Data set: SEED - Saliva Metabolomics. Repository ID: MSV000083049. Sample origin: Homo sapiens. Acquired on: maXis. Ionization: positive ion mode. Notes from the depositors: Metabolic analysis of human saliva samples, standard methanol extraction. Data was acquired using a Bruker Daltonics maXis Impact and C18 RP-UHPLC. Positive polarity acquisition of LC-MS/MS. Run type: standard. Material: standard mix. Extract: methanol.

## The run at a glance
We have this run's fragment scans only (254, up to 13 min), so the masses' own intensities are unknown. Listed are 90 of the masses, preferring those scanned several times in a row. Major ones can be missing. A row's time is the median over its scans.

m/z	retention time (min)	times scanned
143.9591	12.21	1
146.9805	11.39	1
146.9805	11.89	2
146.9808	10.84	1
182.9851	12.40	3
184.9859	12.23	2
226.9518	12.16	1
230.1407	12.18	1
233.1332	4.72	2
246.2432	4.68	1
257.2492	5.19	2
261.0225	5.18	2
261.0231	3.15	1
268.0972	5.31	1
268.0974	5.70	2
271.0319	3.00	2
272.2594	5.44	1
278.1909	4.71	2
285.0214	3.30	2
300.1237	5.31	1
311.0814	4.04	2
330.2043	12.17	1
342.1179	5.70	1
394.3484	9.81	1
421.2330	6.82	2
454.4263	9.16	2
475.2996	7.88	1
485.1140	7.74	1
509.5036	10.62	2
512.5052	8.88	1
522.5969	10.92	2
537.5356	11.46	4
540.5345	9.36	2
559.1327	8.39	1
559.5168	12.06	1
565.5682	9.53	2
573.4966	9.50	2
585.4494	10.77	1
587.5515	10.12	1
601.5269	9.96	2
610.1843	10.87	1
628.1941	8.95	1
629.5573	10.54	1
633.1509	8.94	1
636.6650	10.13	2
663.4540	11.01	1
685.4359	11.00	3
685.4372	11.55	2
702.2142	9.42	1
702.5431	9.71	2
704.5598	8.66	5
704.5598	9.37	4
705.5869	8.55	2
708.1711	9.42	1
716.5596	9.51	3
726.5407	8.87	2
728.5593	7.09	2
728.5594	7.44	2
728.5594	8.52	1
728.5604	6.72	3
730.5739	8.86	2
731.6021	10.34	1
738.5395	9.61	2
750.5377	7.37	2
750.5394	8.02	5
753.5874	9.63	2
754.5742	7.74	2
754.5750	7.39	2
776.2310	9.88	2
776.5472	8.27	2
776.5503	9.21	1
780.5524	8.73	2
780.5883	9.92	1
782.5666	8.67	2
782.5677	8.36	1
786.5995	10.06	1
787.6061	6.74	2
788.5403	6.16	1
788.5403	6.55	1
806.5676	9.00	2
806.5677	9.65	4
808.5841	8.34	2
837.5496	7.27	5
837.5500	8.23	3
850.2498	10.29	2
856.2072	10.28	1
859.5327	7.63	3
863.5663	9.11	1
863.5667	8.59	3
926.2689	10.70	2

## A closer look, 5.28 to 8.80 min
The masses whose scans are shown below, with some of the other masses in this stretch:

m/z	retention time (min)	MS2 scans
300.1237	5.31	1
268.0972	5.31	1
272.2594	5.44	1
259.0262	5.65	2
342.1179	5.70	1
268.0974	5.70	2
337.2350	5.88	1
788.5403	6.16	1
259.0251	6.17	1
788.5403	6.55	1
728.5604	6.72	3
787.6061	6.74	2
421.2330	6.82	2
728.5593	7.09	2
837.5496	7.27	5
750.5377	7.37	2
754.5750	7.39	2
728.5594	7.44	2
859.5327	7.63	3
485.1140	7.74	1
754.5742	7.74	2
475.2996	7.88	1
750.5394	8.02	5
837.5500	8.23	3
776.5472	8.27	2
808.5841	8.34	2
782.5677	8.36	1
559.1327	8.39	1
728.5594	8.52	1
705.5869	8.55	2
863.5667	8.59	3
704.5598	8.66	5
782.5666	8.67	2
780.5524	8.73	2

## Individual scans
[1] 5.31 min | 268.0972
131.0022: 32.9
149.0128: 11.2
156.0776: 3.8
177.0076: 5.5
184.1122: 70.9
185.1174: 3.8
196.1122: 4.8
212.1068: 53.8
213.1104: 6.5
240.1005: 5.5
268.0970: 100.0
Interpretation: Ion formula probably C16H14NO3+.
Fragment ions:
  184.1122 C13H14N+
  196.1122 C14H14N+
  212.1068 C14H14NO+
  240.1005 C15H14NO2+
  268.0970 precursor

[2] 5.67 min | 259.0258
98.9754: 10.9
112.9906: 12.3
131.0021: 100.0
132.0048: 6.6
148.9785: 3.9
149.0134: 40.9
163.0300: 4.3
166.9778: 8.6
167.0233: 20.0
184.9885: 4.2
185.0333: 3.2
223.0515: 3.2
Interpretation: Likely metal adduct ion.

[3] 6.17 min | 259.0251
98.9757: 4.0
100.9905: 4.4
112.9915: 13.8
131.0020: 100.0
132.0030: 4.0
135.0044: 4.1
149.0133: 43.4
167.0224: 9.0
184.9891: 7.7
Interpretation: Likely metal adduct ion.

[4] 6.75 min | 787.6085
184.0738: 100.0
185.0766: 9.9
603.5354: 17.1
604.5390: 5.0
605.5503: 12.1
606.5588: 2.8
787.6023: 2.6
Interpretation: Ion formula C44H85NO8P+; adduct and structure open. Likely class: Glycerophospholipids. The selected precursor is its M+1 isotope peak.

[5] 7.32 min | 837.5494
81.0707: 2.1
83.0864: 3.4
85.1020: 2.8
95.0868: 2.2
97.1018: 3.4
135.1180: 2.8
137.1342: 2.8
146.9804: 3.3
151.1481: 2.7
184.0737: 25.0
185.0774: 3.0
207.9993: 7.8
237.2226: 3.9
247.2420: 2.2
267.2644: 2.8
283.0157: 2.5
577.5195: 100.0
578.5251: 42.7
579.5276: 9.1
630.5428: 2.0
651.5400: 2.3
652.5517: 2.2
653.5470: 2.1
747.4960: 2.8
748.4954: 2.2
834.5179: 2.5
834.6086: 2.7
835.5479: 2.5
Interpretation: Likely formula C43H81O13P ([M+H]+, ion C43H82O13P+).
Fragment ions:
  577.5195 C37H69O4+

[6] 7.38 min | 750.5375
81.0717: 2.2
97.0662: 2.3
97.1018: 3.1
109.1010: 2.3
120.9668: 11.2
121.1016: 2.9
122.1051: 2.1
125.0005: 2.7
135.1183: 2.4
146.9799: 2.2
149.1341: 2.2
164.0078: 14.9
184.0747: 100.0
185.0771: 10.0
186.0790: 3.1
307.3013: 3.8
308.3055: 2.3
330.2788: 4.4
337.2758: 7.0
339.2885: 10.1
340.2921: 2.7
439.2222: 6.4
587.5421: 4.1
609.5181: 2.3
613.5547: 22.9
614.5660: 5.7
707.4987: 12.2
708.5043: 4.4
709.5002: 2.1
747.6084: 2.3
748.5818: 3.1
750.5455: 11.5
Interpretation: Ion formula probably C41H78NNaO7P+. Another ion of the same compound would help confirm this.
Fragment ions:
  164.0078 C2H8NNaO4P+
  337.2758 C21H37O3+
  439.2222 C21H37NaO6P+
  613.5547 C39H74NaO3+
  614.5660 C37H77NO3P+
  707.4987 C39H73NaO7P+
  750.5455 precursor

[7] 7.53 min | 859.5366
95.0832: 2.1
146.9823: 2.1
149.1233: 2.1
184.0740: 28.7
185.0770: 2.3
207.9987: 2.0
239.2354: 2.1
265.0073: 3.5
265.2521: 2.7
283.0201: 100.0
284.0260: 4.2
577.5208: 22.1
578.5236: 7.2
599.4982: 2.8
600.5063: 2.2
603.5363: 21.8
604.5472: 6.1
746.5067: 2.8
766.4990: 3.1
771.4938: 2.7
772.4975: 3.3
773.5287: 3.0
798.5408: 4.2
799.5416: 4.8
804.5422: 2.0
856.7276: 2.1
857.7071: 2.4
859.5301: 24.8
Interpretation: Likely formula C43H81O13P ([M+Na]+, ion C43H81NaO13P+). Likely class: Glycerophospholipids.

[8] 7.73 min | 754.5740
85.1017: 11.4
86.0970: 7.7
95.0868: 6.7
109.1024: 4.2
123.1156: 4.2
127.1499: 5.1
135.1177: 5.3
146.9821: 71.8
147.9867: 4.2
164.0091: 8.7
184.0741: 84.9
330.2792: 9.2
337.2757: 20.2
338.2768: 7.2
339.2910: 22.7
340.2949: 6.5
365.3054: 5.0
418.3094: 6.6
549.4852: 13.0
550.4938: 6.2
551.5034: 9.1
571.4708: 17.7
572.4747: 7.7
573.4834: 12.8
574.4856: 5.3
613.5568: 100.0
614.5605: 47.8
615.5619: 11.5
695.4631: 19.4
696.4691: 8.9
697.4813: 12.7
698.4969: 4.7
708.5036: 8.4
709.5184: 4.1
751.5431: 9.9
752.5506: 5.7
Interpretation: Ion formula C43H81NO7P+; adduct and structure open. Likely class: Glycerophospholipids.
Fragment ions:
  85.1017 C6H13+
  86.0970 C5H12N+
  95.0868 C7H11+
  109.1024 C8H13+
  123.1156 C9H15+
  127.1499 C9H19+
  135.1177 C10H15+
  330.2792 C22H36NO+
  337.2757 C21H37O3+
  339.2910 C21H39O3+
  365.3054 C23H41O3+
  418.3094 C22H45NO4P+
  550.4938 C31H69NO4P+
  551.5034 C35H67O4+
  571.4708 C37H63O4+
  613.5568 C41H73O3+
  709.5184 C41H74O7P+

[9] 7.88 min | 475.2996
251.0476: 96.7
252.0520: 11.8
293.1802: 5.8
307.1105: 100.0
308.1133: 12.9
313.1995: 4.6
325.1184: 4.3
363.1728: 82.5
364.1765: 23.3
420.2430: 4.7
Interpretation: Likely formula C28H43O4P ([M+H]+, ion C28H44O4P+).
Fragment ions:
  307.1105 C16H20O4P+
  363.1728 C20H28O4P+

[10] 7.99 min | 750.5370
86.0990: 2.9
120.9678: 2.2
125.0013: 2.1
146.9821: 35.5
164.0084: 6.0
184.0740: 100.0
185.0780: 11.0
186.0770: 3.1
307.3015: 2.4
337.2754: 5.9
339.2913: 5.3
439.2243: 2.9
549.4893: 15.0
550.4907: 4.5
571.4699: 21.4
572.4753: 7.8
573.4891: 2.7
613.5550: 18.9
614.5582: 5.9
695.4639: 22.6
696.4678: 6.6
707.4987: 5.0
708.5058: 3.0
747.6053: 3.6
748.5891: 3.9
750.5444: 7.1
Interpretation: Likely formula C43H76NO7P ([M+H]+, ion C43H77NO7P+).
Fragment ions:
  337.2754 C21H37O3+
  339.2913 C21H39O3+
  549.4893 C35H65O4+
  613.5550 C41H73O3+
  707.4987 C41H72O7P+
  750.5444 precursor

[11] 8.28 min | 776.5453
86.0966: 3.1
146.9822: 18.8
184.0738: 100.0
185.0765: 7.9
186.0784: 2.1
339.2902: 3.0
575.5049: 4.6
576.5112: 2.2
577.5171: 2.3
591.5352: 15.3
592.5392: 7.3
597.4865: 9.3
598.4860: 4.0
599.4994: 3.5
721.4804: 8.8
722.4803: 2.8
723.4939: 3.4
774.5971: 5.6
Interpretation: Likely formula C41H78NO10P ([M+H]+, ion C41H79NO10P+).
Fragment ions:
  575.5049 C37H67O4+
  591.5352 C38H71O4+

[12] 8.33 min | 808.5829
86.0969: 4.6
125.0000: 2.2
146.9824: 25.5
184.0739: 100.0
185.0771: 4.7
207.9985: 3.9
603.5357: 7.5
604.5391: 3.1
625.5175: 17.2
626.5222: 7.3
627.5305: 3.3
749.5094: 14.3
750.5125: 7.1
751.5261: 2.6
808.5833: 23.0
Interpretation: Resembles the [M+Na]+ spectrum of PC 36:1 (m/z 810.5983); the precursor differs by -H2. (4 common, 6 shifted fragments) Likely C44H84NO8P, observed as [M+Na]+. Treat the relationship as a lead only.
Fragment ions:
  146.9824 C2H5NaO4P+
  749.5094 C41H75NaO8P+
  751.5261 C41H77NaO8P+
  808.5833 precursor

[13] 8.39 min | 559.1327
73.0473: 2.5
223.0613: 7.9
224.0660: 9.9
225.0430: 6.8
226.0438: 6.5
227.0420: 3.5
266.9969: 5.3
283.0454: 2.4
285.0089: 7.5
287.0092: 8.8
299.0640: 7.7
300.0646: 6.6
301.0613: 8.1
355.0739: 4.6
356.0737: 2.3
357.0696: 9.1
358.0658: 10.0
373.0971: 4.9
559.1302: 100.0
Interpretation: Likely siloxane background ion. A better scan would help confirm this.

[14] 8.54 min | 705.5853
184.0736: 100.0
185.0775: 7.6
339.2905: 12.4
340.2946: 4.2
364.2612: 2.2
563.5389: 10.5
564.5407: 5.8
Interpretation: Formula candidates: C39H82N2O6P+, score 0.13.

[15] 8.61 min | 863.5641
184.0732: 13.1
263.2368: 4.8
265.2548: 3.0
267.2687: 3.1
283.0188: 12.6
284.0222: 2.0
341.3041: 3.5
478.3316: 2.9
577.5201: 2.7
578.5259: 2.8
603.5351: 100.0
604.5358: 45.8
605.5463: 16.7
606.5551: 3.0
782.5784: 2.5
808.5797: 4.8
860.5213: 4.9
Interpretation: Likely formula C45H83O13P ([M+H]+, ion C45H84O13P+).
Fragment ions:
  263.2368 C18H31O+
  283.0188 C15H8O4P+
  603.5351 C39H71O4+

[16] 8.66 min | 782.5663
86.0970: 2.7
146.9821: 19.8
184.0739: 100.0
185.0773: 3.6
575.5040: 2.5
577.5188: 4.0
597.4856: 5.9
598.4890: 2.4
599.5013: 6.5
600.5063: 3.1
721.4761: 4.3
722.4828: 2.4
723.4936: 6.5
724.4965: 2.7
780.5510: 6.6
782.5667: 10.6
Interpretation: Ion formula probably C44H81NO8P+.
Fragment ions:
  723.4936 C41H72O8P+
  782.5667 precursor

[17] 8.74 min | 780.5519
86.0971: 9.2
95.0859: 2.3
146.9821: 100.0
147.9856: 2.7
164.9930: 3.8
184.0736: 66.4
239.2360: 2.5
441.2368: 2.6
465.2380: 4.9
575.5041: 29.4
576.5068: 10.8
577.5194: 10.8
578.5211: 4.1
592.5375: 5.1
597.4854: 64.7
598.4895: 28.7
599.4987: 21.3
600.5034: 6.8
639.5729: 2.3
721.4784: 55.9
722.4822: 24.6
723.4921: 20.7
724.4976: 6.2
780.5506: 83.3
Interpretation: Tentatively the lipid PC 34:2 (C42H80NO8P, [M+Na]+).
Fragment ions:
  86.0971 C5H12N+
  146.9821 C2H5NaO4P+
  465.2380 C23H39NaO6P+
  721.4784 C39H71NaO8P+
  723.4921 C39H73NaO8P+
  780.5506 precursor

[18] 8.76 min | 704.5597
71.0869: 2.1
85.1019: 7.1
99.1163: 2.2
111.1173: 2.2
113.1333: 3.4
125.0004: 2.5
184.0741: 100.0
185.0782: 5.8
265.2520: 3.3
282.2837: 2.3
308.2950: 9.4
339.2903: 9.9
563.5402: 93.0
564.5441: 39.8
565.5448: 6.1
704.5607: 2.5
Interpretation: Ion formula C39H79NO7P+; adduct and structure open.
Fragment ions:
  85.1019 C6H13+
  308.2950 C20H38NO+
  339.2903 C21H39O3+
  563.5402 C37H71O3+
  704.5607 precursor

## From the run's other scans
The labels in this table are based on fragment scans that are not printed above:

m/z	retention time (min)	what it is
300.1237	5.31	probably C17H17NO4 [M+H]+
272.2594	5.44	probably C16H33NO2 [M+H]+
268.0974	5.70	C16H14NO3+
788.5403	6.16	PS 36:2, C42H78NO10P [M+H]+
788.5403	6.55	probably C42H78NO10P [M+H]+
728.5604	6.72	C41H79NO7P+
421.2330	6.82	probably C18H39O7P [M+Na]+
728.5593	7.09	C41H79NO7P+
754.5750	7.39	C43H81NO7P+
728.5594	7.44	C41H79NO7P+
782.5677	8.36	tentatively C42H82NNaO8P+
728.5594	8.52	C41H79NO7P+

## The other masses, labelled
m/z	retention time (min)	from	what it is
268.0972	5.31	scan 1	tentatively C16H14NO3+
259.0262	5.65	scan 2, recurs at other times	probably a metal adduct ion (perhaps background, or a peak's tail)
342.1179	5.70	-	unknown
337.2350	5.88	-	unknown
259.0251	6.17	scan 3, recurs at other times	probably a metal adduct ion (perhaps background, or a peak's tail)
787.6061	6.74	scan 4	perhaps an isotope peak of C44H85NO8P+
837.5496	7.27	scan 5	probably C43H81O13P [M+H]+
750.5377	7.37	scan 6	tentatively C41H78NNaO7P+
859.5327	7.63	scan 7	probably C43H81O13P [M+Na]+
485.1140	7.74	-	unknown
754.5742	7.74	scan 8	C43H81NO7P+
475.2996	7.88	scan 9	probably C28H43O4P [M+H]+
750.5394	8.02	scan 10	probably C43H76NO7P [M+H]+
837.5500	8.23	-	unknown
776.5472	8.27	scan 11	probably C41H78NO10P [M+H]+
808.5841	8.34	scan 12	probably C44H84NO8P [M+Na]+
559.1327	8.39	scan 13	probably a siloxane background ion
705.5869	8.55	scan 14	unknown
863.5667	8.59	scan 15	probably C45H83O13P [M+H]+
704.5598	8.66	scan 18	C39H79NO7P+
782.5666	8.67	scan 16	tentatively C44H81NO8P+
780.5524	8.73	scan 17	tentatively PC 34:2, C42H80NO8P [M+Na]+